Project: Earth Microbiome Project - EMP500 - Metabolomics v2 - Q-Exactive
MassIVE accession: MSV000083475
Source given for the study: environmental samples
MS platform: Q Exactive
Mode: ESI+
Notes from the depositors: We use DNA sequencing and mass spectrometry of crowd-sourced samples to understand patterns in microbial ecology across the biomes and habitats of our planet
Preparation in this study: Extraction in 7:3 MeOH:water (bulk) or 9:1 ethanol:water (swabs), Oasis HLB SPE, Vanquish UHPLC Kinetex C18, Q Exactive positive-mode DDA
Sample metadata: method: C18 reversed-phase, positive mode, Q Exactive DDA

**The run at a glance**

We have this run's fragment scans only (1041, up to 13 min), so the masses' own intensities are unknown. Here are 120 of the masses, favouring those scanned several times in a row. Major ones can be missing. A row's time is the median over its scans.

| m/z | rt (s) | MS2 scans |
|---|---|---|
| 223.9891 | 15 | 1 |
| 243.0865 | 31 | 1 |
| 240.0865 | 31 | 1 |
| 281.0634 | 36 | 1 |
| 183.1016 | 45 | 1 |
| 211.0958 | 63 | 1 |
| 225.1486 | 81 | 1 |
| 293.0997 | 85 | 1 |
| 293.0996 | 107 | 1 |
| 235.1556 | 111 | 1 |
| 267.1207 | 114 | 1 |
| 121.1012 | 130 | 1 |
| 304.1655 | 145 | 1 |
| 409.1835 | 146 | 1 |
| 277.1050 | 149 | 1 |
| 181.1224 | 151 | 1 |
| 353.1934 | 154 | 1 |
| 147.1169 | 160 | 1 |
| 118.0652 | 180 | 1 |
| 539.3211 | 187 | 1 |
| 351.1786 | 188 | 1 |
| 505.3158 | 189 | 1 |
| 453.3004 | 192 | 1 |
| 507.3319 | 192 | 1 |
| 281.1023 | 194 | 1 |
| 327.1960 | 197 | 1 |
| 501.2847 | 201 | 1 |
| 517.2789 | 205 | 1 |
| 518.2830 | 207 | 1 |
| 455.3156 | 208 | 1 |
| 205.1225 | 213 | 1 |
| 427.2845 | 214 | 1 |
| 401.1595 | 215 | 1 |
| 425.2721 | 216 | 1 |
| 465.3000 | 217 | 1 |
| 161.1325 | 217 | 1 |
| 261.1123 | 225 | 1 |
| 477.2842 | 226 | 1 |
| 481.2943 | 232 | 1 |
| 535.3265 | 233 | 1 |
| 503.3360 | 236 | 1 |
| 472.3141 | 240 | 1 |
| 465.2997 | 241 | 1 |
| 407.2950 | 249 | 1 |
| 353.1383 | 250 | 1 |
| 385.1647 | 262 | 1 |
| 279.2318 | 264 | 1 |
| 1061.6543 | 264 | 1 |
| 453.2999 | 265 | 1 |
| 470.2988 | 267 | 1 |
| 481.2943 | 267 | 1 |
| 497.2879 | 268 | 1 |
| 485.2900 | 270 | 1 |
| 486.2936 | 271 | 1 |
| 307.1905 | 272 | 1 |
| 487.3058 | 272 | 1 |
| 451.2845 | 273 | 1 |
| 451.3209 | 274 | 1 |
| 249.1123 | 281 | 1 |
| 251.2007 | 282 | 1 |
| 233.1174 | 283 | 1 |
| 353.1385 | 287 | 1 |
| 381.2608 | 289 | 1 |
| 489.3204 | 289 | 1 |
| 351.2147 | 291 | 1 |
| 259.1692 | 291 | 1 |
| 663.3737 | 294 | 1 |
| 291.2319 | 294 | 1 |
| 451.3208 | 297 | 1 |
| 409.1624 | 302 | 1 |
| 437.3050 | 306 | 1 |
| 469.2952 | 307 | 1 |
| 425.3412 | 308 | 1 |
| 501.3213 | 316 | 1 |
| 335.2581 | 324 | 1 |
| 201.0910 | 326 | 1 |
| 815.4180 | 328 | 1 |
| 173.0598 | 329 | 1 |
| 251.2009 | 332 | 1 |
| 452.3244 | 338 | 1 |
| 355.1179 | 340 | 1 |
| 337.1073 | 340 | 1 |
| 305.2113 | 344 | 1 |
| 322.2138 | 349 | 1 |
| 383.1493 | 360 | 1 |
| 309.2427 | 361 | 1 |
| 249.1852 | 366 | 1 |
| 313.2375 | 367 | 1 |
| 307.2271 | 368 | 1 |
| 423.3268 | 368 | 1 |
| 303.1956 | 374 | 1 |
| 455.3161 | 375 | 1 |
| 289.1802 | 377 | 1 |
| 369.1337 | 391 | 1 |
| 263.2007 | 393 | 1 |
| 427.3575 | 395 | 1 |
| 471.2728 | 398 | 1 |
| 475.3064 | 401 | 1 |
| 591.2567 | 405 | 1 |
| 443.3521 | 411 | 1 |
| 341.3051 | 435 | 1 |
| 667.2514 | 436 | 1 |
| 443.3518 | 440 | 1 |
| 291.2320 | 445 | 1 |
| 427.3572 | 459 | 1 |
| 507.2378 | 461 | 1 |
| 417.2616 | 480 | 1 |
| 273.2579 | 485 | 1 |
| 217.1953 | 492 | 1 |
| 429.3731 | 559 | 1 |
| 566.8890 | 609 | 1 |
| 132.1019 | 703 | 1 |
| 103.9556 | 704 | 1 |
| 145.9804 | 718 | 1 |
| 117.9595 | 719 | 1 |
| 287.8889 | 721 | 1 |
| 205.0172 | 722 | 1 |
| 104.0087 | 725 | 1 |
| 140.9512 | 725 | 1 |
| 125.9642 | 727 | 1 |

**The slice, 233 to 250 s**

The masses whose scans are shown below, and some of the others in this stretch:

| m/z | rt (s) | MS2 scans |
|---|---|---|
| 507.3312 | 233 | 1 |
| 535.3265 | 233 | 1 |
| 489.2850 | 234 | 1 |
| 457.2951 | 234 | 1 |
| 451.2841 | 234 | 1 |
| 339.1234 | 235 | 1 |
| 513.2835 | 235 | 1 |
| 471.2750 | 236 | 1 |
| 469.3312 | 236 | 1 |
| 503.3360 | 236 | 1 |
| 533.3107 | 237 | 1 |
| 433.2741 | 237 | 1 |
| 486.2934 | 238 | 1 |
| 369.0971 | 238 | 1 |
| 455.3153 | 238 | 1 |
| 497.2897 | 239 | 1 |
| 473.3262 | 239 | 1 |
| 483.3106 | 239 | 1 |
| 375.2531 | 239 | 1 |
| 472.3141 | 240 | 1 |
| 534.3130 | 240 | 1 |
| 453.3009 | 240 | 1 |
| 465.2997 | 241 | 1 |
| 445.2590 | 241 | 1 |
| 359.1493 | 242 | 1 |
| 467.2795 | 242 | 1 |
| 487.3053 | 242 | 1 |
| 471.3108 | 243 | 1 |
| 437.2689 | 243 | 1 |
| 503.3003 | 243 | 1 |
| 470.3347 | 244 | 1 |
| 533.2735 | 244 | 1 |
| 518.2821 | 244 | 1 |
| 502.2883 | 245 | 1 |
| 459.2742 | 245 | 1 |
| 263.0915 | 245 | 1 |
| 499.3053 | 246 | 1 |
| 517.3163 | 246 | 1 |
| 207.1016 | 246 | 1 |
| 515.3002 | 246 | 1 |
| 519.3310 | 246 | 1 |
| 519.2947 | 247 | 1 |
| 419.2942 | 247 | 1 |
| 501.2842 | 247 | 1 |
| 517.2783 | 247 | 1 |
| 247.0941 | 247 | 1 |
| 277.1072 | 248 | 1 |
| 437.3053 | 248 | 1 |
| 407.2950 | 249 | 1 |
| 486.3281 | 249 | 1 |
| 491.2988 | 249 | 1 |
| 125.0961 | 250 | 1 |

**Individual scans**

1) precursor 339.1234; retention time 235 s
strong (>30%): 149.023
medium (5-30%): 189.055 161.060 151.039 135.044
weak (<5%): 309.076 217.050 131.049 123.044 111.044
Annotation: Ion formula probably C20H19O5+.
Fragment ions:
- 189.055 = C11H9O3+
- 161.060 = C10H9O2+
- 151.039 = C8H7O3+
- 149.023 = C8H5O3+
- 135.044 = C8H7O2+

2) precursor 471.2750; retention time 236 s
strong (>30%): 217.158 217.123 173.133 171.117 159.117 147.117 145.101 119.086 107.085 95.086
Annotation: Ion formula probably C28H39O6+.
Fragment ions:
- 217.158 = C15H21O+
- 217.123 = C14H17O2+
- 119.086 = C9H11+
- 107.085 = C8H11+
- 95.086 = C7H11+

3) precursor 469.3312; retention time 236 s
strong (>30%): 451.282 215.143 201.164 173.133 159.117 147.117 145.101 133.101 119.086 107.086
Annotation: Ion formula C30H45O4+; adduct and structure open.
Fragment ions:
- 215.143 = C15H19O+
- 201.164 = C15H21+
- 119.086 = C9H11+
- 107.086 = C8H11+

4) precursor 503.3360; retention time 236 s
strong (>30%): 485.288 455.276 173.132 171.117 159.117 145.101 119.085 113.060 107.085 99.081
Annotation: Ion formula C30H47O6+; adduct and structure open.
Fragment ions:
- 119.085 = C9H11+
- 113.060 = C6H9O2+
- 107.085 = C8H11+
- 99.081 = C6H11O+

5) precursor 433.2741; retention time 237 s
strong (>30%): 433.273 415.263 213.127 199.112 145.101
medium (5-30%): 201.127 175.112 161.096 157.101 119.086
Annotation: Precursor ion composition C29H37O3+; no structure assigned.
Fragment ions:
- 433.273 = precursor
- 415.263 = C29H35O2+
- 213.127 = C15H17O+
- 201.127 = C14H17O+
- 199.112 = C14H15O+
- 175.112 = C12H15O+
- 161.096 = C11H13O+
- 119.086 = C9H11+

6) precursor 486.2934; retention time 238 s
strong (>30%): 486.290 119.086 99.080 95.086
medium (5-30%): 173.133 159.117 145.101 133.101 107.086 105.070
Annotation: Small ions: 119.086 C9H11+, 107.086 C8H11+, 105.070 C8H9+, 99.080 C6H11O+, 95.086 C7H11+. Formula: undetermined. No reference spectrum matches.

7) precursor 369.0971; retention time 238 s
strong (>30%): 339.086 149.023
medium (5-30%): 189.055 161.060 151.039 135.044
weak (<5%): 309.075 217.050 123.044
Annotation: Ion formula C20H17O7+; adduct and structure open.
Fragment ions:
- 339.086 = C19H15O6+
- 217.050 = C12H9O4+
- 189.055 = C11H9O3+
- 161.060 = C10H9O2+
- 151.039 = C8H7O3+
- 149.023 = C8H5O3+
- 135.044 = C8H7O2+

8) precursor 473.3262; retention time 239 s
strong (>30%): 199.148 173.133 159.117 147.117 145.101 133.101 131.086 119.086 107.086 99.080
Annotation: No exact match. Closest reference: 3-O-Acetyl-16alpha-hydroxytrametenolic acid, CC(=O)OC1CCC2(C)C3=C(CCC2C1(C)C)C1(C)CC(O)C(C(CCC=C(C)C)C(=O)O)C1(C)CC3 ([M+H]+ 515.3731), shifted by -42.0470 (-C3H6). Likely C29H44O5, observed as [M+H]+. Treat the relationship as a lead only.
Fragment ions:
- 199.148 = C15H19+
- 119.086 = C9H11+
- 107.086 = C8H11+

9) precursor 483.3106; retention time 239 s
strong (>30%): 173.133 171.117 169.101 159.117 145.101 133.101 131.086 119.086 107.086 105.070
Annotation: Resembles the [M+H-H2O]+ spectrum of Alisol F 24-acetate (CC(=O)OC(C1CC(C)C2=C3CC(O)C4C5(C)CCC(=O)C(C)(C)C5CCC4(C)C3(C)CC2O1)C(C)(C)O, m/z 513.3575); the precursor differs by -C2H6. Ion formula C30H43O5+. The link is tentative.
Fragment ions:
- 169.101 = C13H13+
- 119.086 = C9H11+
- 107.086 = C8H11+
- 105.070 = C8H9+

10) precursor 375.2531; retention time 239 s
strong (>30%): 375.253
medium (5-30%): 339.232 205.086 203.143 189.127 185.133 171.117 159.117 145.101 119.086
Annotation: C23H35O4+; most likely C23H34O4 as [M+H]+. No structure assigned.
Fragment ions:
- 375.253 = precursor
- 339.232 = C23H31O2+
- 205.086 = C12H13O3+
- 203.143 = C14H19O+
- 189.127 = C13H17O+
- 185.133 = C14H17+
- 119.086 = C9H11+
Candidates for C23H34O4 [M+H]+, with the chance of each:
- 0.11 CC1CC2C(C(O)CC3(C)C2CC(C)C3C(=O)CO)C2(C)CCC(=O)C=C12
- 0.04 CC1CC2C3CC(C)(O)C4=CC(=O)CCC4(C)C3CCC2(C)C1C(=O)CO
- 0.85 none of these

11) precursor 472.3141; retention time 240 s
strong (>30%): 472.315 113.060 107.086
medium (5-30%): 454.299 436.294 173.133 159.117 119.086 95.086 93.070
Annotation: Ion formula C29H43O5+; adduct and structure open. What was isolated is the M+1 isotope of that ion.

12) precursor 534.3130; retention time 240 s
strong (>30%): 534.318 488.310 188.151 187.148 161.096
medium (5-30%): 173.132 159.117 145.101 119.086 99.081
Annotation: Ion formula probably C30H45O8+. What was isolated is the M+1 isotope of that ion.

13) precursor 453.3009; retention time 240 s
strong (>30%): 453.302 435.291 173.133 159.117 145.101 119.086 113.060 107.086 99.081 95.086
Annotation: Ion formula C29H41O4+; adduct and structure open.
Fragment ions:
- 453.302 = precursor
- 435.291 = C29H39O3+
- 119.086 = C9H11+
- 113.060 = C6H9O2+
- 107.086 = C8H11+
- 99.081 = C6H11O+
- 95.086 = C7H11+

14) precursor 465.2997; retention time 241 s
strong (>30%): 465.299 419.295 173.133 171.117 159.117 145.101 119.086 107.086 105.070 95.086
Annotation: Ion formula C30H41O4+; adduct and structure open.
Fragment ions:
- 465.299 = precursor
- 419.295 = C29H39O2+
- 119.086 = C9H11+
- 107.086 = C8H11+
- 105.070 = C8H9+
- 95.086 = C7H11+

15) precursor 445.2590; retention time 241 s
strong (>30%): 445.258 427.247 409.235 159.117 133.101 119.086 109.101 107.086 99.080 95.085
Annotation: Ion formula C26H37O6+; adduct and structure open.
Fragment ions:
- 445.258 = precursor
- 427.247 = C26H35O5+
- 119.086 = C9H11+
- 109.101 = C8H13+
- 107.086 = C8H11+
- 99.080 = C6H11O+
- 95.085 = C7H11+

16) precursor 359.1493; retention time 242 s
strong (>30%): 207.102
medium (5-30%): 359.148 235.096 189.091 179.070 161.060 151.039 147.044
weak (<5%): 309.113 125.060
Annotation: [M+H]+ of C20H22O6; a weak lead is COc1cc(C(=O)C(C)C(C)C(=O)c2ccc(O)c(OC)c2)ccc1O or something close to it.
Fragment ions:
- 359.148 = precursor
- 309.113 = C19H17O4+
- 235.096 = C13H15O4+
- 207.102 = C12H15O3+
- 189.091 = C12H13O2+
- 179.070 = C10H11O3+
- 161.060 = C10H9O2+
- 151.039 = C8H7O3+
- 147.044 = C9H7O2+
- 125.060 = C7H9O2+
Candidates for C20H22O6 [M+H]+, with the chance of each:
- 0.38 COc1cc(C(=O)C(C)C(C)C(=O)c2ccc(O)c(OC)c2)ccc1O
- 0.03 COc1cc(C(=O)C2COC(c3ccc(O)c(OC)c3)C2C)ccc1O
- 0.59 none of these

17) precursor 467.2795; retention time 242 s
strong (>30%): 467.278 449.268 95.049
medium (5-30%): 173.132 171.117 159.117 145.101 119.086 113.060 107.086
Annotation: Ion formula C29H39O5+; adduct and structure open.
Fragment ions:
- 467.278 = precursor
- 449.268 = C29H37O4+
- 119.086 = C9H11+
- 113.060 = C6H9O2+
- 107.086 = C8H11+
- 95.049 = C6H7O+

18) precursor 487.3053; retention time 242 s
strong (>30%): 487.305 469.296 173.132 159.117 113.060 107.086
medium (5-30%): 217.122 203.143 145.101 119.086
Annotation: Ion formula probably C29H43O6+.
Fragment ions:
- 487.305 = precursor
- 469.296 = C29H41O5+
- 217.122 = C14H17O2+
- 203.143 = C14H19O+
- 119.086 = C9H11+
- 113.060 = C6H9O2+
- 107.086 = C8H11+

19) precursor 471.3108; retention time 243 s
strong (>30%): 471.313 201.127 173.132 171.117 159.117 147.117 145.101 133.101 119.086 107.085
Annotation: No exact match. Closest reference: 11-Anhydro-16-oxoalisol A, CC(CC(O)C(O)C(C)(C)O)C1=C2C=CC3C4(C)CCC(=O)C(C)(C)C4CCC3(C)C2(C)CC1=O ([M+H]+ 487.3418), shifted by -16.0313 (-CH4). Formula C29H42O5, [M+H]+. Treat the relationship as a lead only.
Fragment ions:
- 471.313 = precursor
- 201.127 = C14H17O+
- 119.086 = C9H11+
- 107.085 = C8H11+

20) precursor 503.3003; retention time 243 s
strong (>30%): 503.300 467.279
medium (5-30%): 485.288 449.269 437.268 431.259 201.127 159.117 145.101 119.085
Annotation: Ion formula C29H43O7+; adduct and structure open.
Fragment ions:
- 503.300 = precursor
- 467.279 = C29H39O5+
- 449.269 = C29H37O4+
- 437.268 = C28H37O4+
- 431.259 = C29H35O3+
- 201.127 = C14H17O+
- 119.085 = C9H11+

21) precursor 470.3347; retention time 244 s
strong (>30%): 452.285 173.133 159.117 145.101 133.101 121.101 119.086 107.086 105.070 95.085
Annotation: Ion formula probably C30H45O4+. What was isolated is the M+1 isotope of that ion.

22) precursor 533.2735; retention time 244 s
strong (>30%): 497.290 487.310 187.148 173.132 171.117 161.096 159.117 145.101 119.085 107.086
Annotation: Ion formula probably C27H42NaO9+. The call may need more than this one scan.
Fragment ions:
- 187.148 = C14H19+
- 161.096 = C11H13O+
- 119.085 = C9H11+
- 107.086 = C8H11+

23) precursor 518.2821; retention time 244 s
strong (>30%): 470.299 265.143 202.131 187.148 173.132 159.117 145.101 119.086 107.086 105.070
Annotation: Small ions: 119.086 C9H11+, 107.086 C8H11+, 105.070 C8H9+. Formula: undetermined. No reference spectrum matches.

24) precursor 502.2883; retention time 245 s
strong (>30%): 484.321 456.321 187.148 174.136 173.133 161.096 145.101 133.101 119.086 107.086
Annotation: Small ions: 119.086 C9H11+, 107.086 C8H11+. Formula: undetermined. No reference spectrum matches.

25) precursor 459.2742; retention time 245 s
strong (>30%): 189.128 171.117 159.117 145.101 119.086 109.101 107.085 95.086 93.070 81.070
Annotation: Ion formula probably C27H39O6+.
Fragment ions:
- 189.128 = C13H17O+
- 119.086 = C9H11+
- 109.101 = C8H13+
- 107.085 = C8H11+
- 95.086 = C7H11+
- 93.070 = C7H9+
- 81.070 = C6H9+

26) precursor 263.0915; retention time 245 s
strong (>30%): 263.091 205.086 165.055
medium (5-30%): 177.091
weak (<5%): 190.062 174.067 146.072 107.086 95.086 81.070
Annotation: Ion formula C14H15O5+; adduct and structure open.
Fragment ions:
- 263.091 = precursor
- 205.086 = C12H13O3+
- 177.091 = C11H13O2+
- 165.055 = C9H9O3+

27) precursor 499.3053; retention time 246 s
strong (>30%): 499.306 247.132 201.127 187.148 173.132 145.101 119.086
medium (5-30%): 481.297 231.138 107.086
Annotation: Ion formula C30H43O6+; adduct and structure open.
Fragment ions:
- 499.306 = precursor
- 247.132 = C15H19O3+
- 231.138 = C15H19O2+
- 201.127 = C14H17O+
- 187.148 = C14H19+
- 119.086 = C9H11+
- 107.086 = C8H11+

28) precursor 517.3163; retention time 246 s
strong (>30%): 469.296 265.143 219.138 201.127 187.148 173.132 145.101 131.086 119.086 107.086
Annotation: Candidate ion formulas, none certain: C30H45O7+ 0.87. If C30H45O7+: fragments: 469.296 C29H41O5+, 265.143 C15H21O4+, 219.138 C14H19O2+, 201.127 C14H17O+, 187.148 C14H19+, 119.086 C9H11+, 107.086 C8H11+. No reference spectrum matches. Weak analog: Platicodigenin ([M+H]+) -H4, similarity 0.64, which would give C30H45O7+.

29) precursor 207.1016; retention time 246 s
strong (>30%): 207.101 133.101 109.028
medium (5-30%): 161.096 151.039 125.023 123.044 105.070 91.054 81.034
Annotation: Ion formula C12H15O3+; adduct and structure open.
Fragment ions:
- 207.101 = precursor
- 161.096 = C11H13O+
- 151.039 = C8H7O3+
- 125.023 = C6H5O3+
- 123.044 = C7H7O2+
- 109.028 = C6H5O2+
- 105.070 = C8H9+
- 91.054 = C7H7+
- 81.034 = C5H5O+

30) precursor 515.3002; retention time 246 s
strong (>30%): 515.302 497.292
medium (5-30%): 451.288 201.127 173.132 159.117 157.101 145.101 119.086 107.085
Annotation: Ion formula C30H43O7+; adduct and structure open.
Fragment ions:
- 515.302 = precursor
- 201.127 = C14H17O+
- 119.086 = C9H11+
- 107.085 = C8H11+

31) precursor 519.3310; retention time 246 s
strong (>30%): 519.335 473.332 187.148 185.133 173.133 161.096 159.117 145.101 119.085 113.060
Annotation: C30H47O7+; most likely C30H46O7 as [M+H]+. No structure assigned.
Fragment ions:
- 519.335 = precursor
- 187.148 = C14H19+
- 185.133 = C14H17+
- 161.096 = C11H13O+
- 119.085 = C9H11+
- 113.060 = C6H9O2+

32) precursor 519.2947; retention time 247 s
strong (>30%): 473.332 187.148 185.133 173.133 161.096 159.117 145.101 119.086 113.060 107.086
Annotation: Small ions: 119.086 C9H11+, 113.060 C6H9O2+, 107.086 C8H11+. Formula: undetermined. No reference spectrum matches.

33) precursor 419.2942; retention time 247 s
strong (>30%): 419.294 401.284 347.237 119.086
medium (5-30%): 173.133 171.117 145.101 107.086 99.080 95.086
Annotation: Ion formula probably C29H39O2+.
Fragment ions:
- 419.294 = precursor
- 401.284 = C29H37O+
- 347.237 = C25H31O+
- 119.086 = C9H11+
- 107.086 = C8H11+
- 99.080 = C6H11O+
- 95.086 = C7H11+

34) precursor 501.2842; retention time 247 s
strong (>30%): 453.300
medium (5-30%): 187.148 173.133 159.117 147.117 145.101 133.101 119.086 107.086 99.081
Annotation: Small ions: 119.086 C9H11+, 107.086 C8H11+, 99.081 C6H11O+. Candidate ion formulas, none certain: C29H41O7+ 0.41. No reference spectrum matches.

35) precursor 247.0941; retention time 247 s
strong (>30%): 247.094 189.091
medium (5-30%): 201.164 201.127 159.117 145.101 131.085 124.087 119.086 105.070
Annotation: Ion formula C12H16NaO4+; adduct and structure open. This ion alone may not settle the call.
Fragment ions:
- 247.094 = precursor
- 189.091 = C12H13O2+
- 119.086 = C9H11+
- 105.070 = C8H9+

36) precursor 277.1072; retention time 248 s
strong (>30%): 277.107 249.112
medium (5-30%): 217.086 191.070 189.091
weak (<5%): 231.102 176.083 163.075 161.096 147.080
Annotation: Ion formula C15H17O5+; adduct and structure open.
Fragment ions:
- 277.107 = precursor
- 249.112 = C14H17O4+
- 217.086 = C13H13O3+
- 191.070 = C11H11O3+
- 189.091 = C12H13O2+

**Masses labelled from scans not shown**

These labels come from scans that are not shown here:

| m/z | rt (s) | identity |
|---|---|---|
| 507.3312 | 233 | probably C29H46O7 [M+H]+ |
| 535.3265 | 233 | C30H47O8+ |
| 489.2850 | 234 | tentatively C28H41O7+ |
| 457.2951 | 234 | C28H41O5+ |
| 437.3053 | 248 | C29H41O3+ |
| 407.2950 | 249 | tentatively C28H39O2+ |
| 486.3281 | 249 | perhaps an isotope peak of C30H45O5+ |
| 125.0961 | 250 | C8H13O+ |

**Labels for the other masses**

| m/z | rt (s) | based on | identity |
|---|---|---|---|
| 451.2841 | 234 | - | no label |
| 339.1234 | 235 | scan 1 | tentatively C20H19O5+ |
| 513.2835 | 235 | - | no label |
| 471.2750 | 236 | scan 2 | tentatively C28H39O6+ |
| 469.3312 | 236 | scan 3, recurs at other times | C30H45O4+ (perhaps background, or a peak's tail) |
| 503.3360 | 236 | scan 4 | C30H47O6+ |
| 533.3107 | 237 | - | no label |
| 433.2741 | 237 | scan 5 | C29H37O3+ |
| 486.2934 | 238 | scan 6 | no label |
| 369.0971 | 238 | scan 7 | C20H17O7+ |
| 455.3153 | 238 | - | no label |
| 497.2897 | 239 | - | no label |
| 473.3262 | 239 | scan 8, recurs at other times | probably C29H44O5 [M+H]+ (perhaps background, or a peak's tail) |
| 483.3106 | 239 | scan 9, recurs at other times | C30H43O5+ (perhaps background, or a peak's tail) |
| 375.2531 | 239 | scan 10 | probably C23H34O4 [M+H]+ |
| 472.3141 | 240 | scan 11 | perhaps an isotope peak of C29H43O5+ |
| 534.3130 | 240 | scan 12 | perhaps an isotope peak of C30H45O8+ |
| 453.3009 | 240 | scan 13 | C29H41O4+ |
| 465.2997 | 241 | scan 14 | C30H41O4+ |
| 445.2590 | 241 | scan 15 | C26H37O6+ |
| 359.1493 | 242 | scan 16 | tentatively COc1cc(C(=O)C(C)C(C)C(=O)c2ccc(O)c(OC)c2)ccc1O or an isomer, C20H22O6 [M+H]+ |
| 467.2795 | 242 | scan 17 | C29H39O5+ |
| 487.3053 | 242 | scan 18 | tentatively C29H43O6+ |
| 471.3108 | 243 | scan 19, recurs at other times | probably C29H42O5 [M+H]+ (perhaps background, or a peak's tail) |
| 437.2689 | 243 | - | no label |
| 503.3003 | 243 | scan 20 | C29H43O7+ |
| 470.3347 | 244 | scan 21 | perhaps an isotope peak of C30H45O4+ |
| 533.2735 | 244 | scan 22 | tentatively C27H42NaO9+ |
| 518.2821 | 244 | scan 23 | no label |
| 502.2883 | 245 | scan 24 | no label |
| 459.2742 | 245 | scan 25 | tentatively C27H39O6+ |
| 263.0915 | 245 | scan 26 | C14H15O5+ |
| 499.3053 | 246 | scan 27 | C30H43O6+ |
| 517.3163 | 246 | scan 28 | no label |
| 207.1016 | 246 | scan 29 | C12H15O3+ |
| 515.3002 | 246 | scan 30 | C30H43O7+ |
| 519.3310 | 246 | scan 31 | probably C30H46O7 [M+H]+ |
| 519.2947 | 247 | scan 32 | no label |
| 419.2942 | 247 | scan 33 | tentatively C29H39O2+ |
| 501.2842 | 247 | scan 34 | no label |
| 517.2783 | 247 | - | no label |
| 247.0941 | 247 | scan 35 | probably C12H16NaO4+ |
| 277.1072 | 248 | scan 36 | C15H17O5+ |
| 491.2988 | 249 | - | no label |